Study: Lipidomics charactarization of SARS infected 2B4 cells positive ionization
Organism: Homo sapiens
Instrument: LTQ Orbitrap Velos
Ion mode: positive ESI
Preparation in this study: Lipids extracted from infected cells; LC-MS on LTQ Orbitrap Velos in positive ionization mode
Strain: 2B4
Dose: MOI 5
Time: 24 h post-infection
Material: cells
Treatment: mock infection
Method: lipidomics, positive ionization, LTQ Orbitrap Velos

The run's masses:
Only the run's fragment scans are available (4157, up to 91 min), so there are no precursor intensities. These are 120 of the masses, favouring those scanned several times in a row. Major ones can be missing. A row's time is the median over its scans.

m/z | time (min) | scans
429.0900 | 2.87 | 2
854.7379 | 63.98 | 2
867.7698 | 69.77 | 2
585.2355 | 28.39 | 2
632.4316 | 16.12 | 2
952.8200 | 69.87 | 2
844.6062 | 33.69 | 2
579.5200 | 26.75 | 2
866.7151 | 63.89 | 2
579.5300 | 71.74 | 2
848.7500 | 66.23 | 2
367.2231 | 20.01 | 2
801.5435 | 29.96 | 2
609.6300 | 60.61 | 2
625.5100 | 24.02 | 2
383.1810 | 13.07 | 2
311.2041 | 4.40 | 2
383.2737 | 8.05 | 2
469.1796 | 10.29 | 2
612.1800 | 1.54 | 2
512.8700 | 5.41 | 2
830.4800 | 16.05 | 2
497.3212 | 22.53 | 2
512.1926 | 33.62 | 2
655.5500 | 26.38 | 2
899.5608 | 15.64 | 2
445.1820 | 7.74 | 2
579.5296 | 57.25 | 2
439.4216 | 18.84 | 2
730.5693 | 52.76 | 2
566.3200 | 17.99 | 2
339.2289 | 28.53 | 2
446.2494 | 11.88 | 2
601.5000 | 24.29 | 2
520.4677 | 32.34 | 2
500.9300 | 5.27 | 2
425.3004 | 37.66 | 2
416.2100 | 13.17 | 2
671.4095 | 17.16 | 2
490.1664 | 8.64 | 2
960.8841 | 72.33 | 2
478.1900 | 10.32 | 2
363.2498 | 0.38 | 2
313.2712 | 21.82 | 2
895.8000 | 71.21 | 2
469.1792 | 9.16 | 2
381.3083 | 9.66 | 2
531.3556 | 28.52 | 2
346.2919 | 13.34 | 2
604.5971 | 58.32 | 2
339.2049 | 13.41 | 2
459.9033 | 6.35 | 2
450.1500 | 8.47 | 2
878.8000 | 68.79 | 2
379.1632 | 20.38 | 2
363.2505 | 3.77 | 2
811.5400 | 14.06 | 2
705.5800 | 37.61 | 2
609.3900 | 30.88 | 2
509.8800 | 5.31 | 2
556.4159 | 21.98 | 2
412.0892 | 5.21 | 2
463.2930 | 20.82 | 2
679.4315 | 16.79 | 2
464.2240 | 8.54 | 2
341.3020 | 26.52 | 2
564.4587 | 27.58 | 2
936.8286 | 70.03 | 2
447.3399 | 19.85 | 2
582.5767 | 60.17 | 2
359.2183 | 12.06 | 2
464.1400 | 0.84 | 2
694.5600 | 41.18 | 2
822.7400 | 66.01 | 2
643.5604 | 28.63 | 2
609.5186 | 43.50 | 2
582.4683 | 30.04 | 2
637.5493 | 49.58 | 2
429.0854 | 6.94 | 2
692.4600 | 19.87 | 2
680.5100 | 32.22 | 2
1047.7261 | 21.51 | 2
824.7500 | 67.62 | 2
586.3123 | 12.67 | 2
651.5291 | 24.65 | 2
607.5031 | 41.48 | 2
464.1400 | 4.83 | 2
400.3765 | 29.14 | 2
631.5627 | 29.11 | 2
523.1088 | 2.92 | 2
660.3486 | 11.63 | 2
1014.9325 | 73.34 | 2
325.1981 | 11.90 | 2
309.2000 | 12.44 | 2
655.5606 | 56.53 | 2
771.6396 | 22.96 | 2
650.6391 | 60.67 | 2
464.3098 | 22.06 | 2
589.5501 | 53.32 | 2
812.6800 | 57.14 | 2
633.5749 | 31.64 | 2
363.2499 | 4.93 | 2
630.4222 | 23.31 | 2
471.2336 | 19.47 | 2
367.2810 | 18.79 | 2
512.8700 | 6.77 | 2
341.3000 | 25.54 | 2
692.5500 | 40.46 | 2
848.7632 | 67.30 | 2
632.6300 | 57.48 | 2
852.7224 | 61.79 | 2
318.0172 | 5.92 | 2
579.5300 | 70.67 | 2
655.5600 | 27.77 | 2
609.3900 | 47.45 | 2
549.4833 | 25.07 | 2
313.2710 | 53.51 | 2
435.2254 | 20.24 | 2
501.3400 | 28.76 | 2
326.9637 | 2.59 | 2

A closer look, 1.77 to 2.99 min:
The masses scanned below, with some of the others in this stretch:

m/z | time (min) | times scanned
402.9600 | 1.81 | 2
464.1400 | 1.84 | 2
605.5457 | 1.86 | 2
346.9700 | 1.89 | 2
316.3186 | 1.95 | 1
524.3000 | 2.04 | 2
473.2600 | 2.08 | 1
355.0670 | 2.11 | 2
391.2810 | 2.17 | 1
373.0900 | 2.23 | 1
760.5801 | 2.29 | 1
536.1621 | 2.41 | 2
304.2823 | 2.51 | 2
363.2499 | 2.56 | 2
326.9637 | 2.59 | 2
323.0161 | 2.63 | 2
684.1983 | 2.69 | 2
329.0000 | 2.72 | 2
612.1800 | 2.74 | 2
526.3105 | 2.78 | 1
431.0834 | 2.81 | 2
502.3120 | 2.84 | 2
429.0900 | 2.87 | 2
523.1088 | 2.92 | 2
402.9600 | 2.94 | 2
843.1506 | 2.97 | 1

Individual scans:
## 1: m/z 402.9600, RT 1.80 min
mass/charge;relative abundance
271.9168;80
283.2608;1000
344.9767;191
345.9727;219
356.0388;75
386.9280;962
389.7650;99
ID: Reads as inorganic or metal-containing ion. (p = 0.80)

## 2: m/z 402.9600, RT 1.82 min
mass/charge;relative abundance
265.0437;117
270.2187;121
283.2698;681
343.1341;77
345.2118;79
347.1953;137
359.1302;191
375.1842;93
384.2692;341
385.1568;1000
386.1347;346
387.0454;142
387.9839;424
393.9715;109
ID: Reads as inorganic or metal-containing ion. This scan alone may not settle the call. (p = 0.78)

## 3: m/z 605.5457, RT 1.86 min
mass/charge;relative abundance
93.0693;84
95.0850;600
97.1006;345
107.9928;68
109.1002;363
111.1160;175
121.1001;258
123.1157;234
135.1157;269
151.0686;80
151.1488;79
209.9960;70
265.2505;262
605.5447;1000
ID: Likely formula C39H74O5 ([M+H-H2O]+, ion C39H73O4+). (p = 0.90). Likely class: Glycerolipids.
Assigned peaks:
- 605.5447: precursor
- 265.2505: C18H33O+
- 135.1157: C10H15+
- 123.1157: C9H15+
- 121.1001: C9H13+
- 111.1160: C8H15+
- 109.1002: C8H13+
- 97.1006: C7H13+
- 95.0850: C7H11+
- 93.0693: C7H9+

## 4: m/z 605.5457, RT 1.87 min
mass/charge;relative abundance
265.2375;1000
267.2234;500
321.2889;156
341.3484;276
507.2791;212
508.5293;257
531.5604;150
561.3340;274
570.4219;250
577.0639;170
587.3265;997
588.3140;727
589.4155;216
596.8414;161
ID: Ion formula C39H73O4+; adduct and structure open. This scan alone may not settle the call.

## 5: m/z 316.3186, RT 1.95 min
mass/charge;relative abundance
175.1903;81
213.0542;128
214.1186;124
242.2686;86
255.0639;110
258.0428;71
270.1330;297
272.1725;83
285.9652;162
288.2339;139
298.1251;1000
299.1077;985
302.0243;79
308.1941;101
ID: Tentative composition C19H42NO2+. Some main peaks are unassigned, so the spectrum may be mixed.

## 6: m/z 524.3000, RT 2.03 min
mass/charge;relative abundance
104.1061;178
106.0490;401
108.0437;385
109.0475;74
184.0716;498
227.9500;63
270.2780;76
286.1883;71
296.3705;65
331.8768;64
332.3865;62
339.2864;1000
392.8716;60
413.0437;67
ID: Fragments with one fitting formula: 108.0437 C6H6NO+, 106.0490 C3H8NO3+, 104.1061 C5H14NO+. Formula: undetermined. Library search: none.

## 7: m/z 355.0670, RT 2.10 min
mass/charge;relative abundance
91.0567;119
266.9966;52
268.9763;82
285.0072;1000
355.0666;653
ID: Reads as siloxane background ion. (p = 0.95)

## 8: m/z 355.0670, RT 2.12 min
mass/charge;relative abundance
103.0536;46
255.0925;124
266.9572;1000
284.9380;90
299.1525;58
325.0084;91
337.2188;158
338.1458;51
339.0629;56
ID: Reads as siloxane background ion. This scan alone may not settle the call. (p = 0.93)

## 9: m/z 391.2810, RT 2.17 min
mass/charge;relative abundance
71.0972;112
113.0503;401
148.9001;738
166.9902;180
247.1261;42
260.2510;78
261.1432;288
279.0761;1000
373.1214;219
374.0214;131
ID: Tentative composition C24H39O4+. This scan alone may not settle the call. Some main peaks are unassigned, so the spectrum may be mixed.

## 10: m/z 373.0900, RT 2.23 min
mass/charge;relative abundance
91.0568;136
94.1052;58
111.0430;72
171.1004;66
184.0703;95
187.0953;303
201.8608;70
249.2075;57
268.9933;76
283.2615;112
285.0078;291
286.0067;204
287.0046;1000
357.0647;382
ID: Fragments with one fitting formula: 171.1004 C9H15O3+, 111.0430 C6H7O2+. Formula: undetermined. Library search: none.

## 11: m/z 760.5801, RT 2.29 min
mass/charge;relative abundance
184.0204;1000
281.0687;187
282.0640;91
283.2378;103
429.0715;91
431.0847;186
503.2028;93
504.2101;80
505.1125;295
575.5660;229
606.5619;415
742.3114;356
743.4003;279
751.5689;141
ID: Tentative composition C42H83NO8P+.

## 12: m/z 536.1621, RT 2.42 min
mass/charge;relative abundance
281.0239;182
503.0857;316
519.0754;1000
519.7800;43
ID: Reads as siloxane background ion. This scan alone may not settle the call. (p = 0.93)

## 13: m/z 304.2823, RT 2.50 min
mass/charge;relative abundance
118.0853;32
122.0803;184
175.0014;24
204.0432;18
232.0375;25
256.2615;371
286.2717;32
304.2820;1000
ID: [M+H]+ of C17H37NO3; a weak lead is N,N-bis(2-hydroxyethyl)tridecan-1-amine oxide, CCCCCCCCCCCCC[N+]([O-])(CCO)CCO or something close to it. (p = 0.66). Likely class: Organonitrogen compounds.
Assigned peaks:
- 304.2820: precursor
- 286.2717: C17H36NO2+ (H2O lost)
- 256.2615: C16H34NO+ (CH4O2 lost)
- 122.0803: C4H12NO3+
- 118.0853: C5H12NO2+

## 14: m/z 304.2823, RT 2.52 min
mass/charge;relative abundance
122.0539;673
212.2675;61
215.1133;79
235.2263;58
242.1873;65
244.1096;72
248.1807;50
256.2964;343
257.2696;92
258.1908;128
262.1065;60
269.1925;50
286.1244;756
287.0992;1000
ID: Ion formula C17H38NO3+; adduct and structure open. This scan alone may not settle the call. Some main peaks are unassigned, so the spectrum may be mixed.

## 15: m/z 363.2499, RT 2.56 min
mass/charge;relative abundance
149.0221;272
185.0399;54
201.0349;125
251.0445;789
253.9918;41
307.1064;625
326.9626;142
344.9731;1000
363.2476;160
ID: Tentative composition C22H35O4+. Some main peaks are unassigned, so the spectrum may be mixed.

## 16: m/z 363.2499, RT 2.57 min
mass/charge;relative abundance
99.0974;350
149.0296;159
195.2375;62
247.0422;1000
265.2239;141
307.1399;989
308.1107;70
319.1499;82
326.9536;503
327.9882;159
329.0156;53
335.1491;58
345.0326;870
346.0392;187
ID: Tentative composition C22H35O4+. Some main peaks are unassigned, so the spectrum may be mixed.

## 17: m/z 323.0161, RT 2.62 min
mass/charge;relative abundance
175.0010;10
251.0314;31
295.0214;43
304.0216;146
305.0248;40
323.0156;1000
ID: Tentative composition C9H13N2O7P2+. This scan alone may not settle the call.

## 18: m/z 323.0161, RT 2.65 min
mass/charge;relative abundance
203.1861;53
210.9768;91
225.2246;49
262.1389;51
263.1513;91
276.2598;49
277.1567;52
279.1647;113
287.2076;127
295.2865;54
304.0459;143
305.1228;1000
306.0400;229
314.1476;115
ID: Tentative composition C9H13N2O7P2+.

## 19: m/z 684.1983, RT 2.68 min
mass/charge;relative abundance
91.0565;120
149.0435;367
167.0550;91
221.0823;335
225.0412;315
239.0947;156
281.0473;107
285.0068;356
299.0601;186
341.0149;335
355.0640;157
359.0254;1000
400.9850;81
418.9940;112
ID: Fragments with one fitting formula: 167.0550 C6H7N4O2+, 149.0435 C5H9O5+. Formula: undetermined. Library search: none.

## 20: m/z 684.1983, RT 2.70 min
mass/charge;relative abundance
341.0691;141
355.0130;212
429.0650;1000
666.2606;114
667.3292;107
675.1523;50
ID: Reads as siloxane background ion. This scan alone may not settle the call. (p = 0.93)

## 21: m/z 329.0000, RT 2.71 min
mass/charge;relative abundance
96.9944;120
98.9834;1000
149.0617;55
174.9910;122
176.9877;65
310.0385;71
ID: [M+K]+ of C10H14N2O4S2; a weak lead is sultiame, NS(=O)(=O)c1ccc(N2CCCCS2(=O)=O)cc1 or something close to it. (p = 0.50).
Assigned peaks:
- 176.9877: C6H6KN2S+
- 149.0617: C6H13O2S+
- 98.9834: C2H4KO2+
- 96.9944: CH5O3S+
Chance of each structure for C10H14N2O4S2 [M+K]+:
- sultiame, NS(=O)(=O)c1ccc(N2CCCCS2(=O)=O)cc1: 0.43
- other: 0.57

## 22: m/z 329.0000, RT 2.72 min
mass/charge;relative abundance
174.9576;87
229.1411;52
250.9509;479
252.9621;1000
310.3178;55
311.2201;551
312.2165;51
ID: Reads as inorganic or metal-containing ion. This scan alone may not settle the call. (p = 0.57)

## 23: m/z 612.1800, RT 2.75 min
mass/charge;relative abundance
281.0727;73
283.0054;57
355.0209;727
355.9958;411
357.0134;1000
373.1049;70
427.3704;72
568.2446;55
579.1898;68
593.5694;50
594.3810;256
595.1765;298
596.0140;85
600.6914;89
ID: Reads as siloxane background ion. This scan alone may not settle the call. (p = 0.93)

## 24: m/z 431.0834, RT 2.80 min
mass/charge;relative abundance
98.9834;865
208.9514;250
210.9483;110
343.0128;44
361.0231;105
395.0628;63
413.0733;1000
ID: Reads as inorganic or metal-containing ion. This scan alone may not settle the call. (p = 0.51)

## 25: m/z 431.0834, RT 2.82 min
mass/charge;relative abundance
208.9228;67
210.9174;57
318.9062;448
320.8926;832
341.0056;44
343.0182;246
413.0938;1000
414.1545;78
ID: Reads as inorganic or metal-containing ion. This scan alone may not settle the call. (p = 0.60)

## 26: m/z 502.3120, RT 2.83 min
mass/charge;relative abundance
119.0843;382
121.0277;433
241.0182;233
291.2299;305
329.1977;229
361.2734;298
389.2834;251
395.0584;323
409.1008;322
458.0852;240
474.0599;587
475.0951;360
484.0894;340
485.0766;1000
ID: Tentative composition C29H44NO6+. This scan alone may not settle the call.

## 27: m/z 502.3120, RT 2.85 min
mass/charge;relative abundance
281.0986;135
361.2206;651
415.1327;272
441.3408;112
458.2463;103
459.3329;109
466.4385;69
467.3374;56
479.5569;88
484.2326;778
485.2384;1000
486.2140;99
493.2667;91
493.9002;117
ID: Tentative composition C29H44NO6+. This scan alone may not settle the call. Some main peaks are unassigned, so the spectrum may be mixed.

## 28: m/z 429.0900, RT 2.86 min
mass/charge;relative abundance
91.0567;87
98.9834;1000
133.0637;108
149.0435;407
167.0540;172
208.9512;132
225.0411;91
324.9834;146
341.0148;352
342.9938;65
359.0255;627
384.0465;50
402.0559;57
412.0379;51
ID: Reads as siloxane background ion. (p = 0.95)

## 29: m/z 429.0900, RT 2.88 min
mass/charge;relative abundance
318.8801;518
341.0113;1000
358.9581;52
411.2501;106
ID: Reads as inorganic or metal-containing ion. This scan alone may not settle the call. (p = 0.78)

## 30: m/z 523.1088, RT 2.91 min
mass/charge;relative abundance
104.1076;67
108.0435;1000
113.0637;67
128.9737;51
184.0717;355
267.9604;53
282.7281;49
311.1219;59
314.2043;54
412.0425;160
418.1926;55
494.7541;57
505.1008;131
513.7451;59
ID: Fragments with one fitting formula: 108.0435 C6H6NO+. Formula candidates: C21H23N4O10S+ 0.26. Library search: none.

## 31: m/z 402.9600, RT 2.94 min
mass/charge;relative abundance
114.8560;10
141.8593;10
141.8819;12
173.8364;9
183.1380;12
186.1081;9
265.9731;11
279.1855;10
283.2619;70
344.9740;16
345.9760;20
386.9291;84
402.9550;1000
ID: Reads as inorganic or metal-containing ion. (p = 0.80)

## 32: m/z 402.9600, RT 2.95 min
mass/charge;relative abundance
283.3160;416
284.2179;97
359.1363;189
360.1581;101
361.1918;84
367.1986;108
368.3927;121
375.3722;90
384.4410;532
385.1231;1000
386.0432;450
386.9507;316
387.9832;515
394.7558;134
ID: Reads as inorganic or metal-containing ion. This scan alone may not settle the call. (p = 0.78)

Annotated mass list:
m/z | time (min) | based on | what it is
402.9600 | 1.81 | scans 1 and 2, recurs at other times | probably an inorganic or metal-containing ion (perhaps background, or a peak's tail)
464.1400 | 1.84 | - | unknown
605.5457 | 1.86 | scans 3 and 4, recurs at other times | probably C39H74O5 [M+H-H2O]+ (perhaps background, or a peak's tail)
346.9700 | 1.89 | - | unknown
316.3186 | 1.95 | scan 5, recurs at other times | tentatively C19H42NO2+ (the spectrum may be mixed) (perhaps background, or a peak's tail)
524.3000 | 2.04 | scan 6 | unknown
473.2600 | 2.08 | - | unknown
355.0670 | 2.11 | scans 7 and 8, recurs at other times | probably a siloxane background ion (perhaps background, or a peak's tail)
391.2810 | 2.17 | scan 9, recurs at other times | tentatively C24H39O4+ (the spectrum may be mixed) (perhaps background, or a peak's tail)
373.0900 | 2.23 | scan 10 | unknown
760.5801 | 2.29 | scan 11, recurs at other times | tentatively C42H83NO8P+ (perhaps background, or a peak's tail)
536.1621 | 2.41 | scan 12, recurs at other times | probably a siloxane background ion (perhaps background, or a peak's tail)
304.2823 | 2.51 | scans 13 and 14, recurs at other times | tentatively N,N-bis(2-hydroxyethyl)tridecan-1-amine oxide or an isomer, C17H37NO3 [M+H]+, usually a lab contaminant (perhaps background, or a peak's tail)
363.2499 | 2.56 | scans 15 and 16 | tentatively C22H35O4+ (the spectrum may be mixed)
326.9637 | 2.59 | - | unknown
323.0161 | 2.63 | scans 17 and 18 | tentatively C9H13N2O7P2+
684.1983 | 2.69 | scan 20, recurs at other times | probably a siloxane background ion (perhaps background, or a peak's tail)
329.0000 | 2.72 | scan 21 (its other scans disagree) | tentatively sultiame or an isomer, C10H14N2O4S2 [M+K]+
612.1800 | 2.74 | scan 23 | probably a siloxane background ion
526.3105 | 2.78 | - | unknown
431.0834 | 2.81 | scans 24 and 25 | probably an inorganic or metal-containing ion
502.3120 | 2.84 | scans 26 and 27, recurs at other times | tentatively C29H44NO6+ (perhaps background, or a peak's tail)
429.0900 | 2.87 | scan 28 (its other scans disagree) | probably a siloxane background ion
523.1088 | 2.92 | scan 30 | unknown
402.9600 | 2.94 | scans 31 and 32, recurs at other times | probably an inorganic or metal-containing ion (perhaps background, or a peak's tail)
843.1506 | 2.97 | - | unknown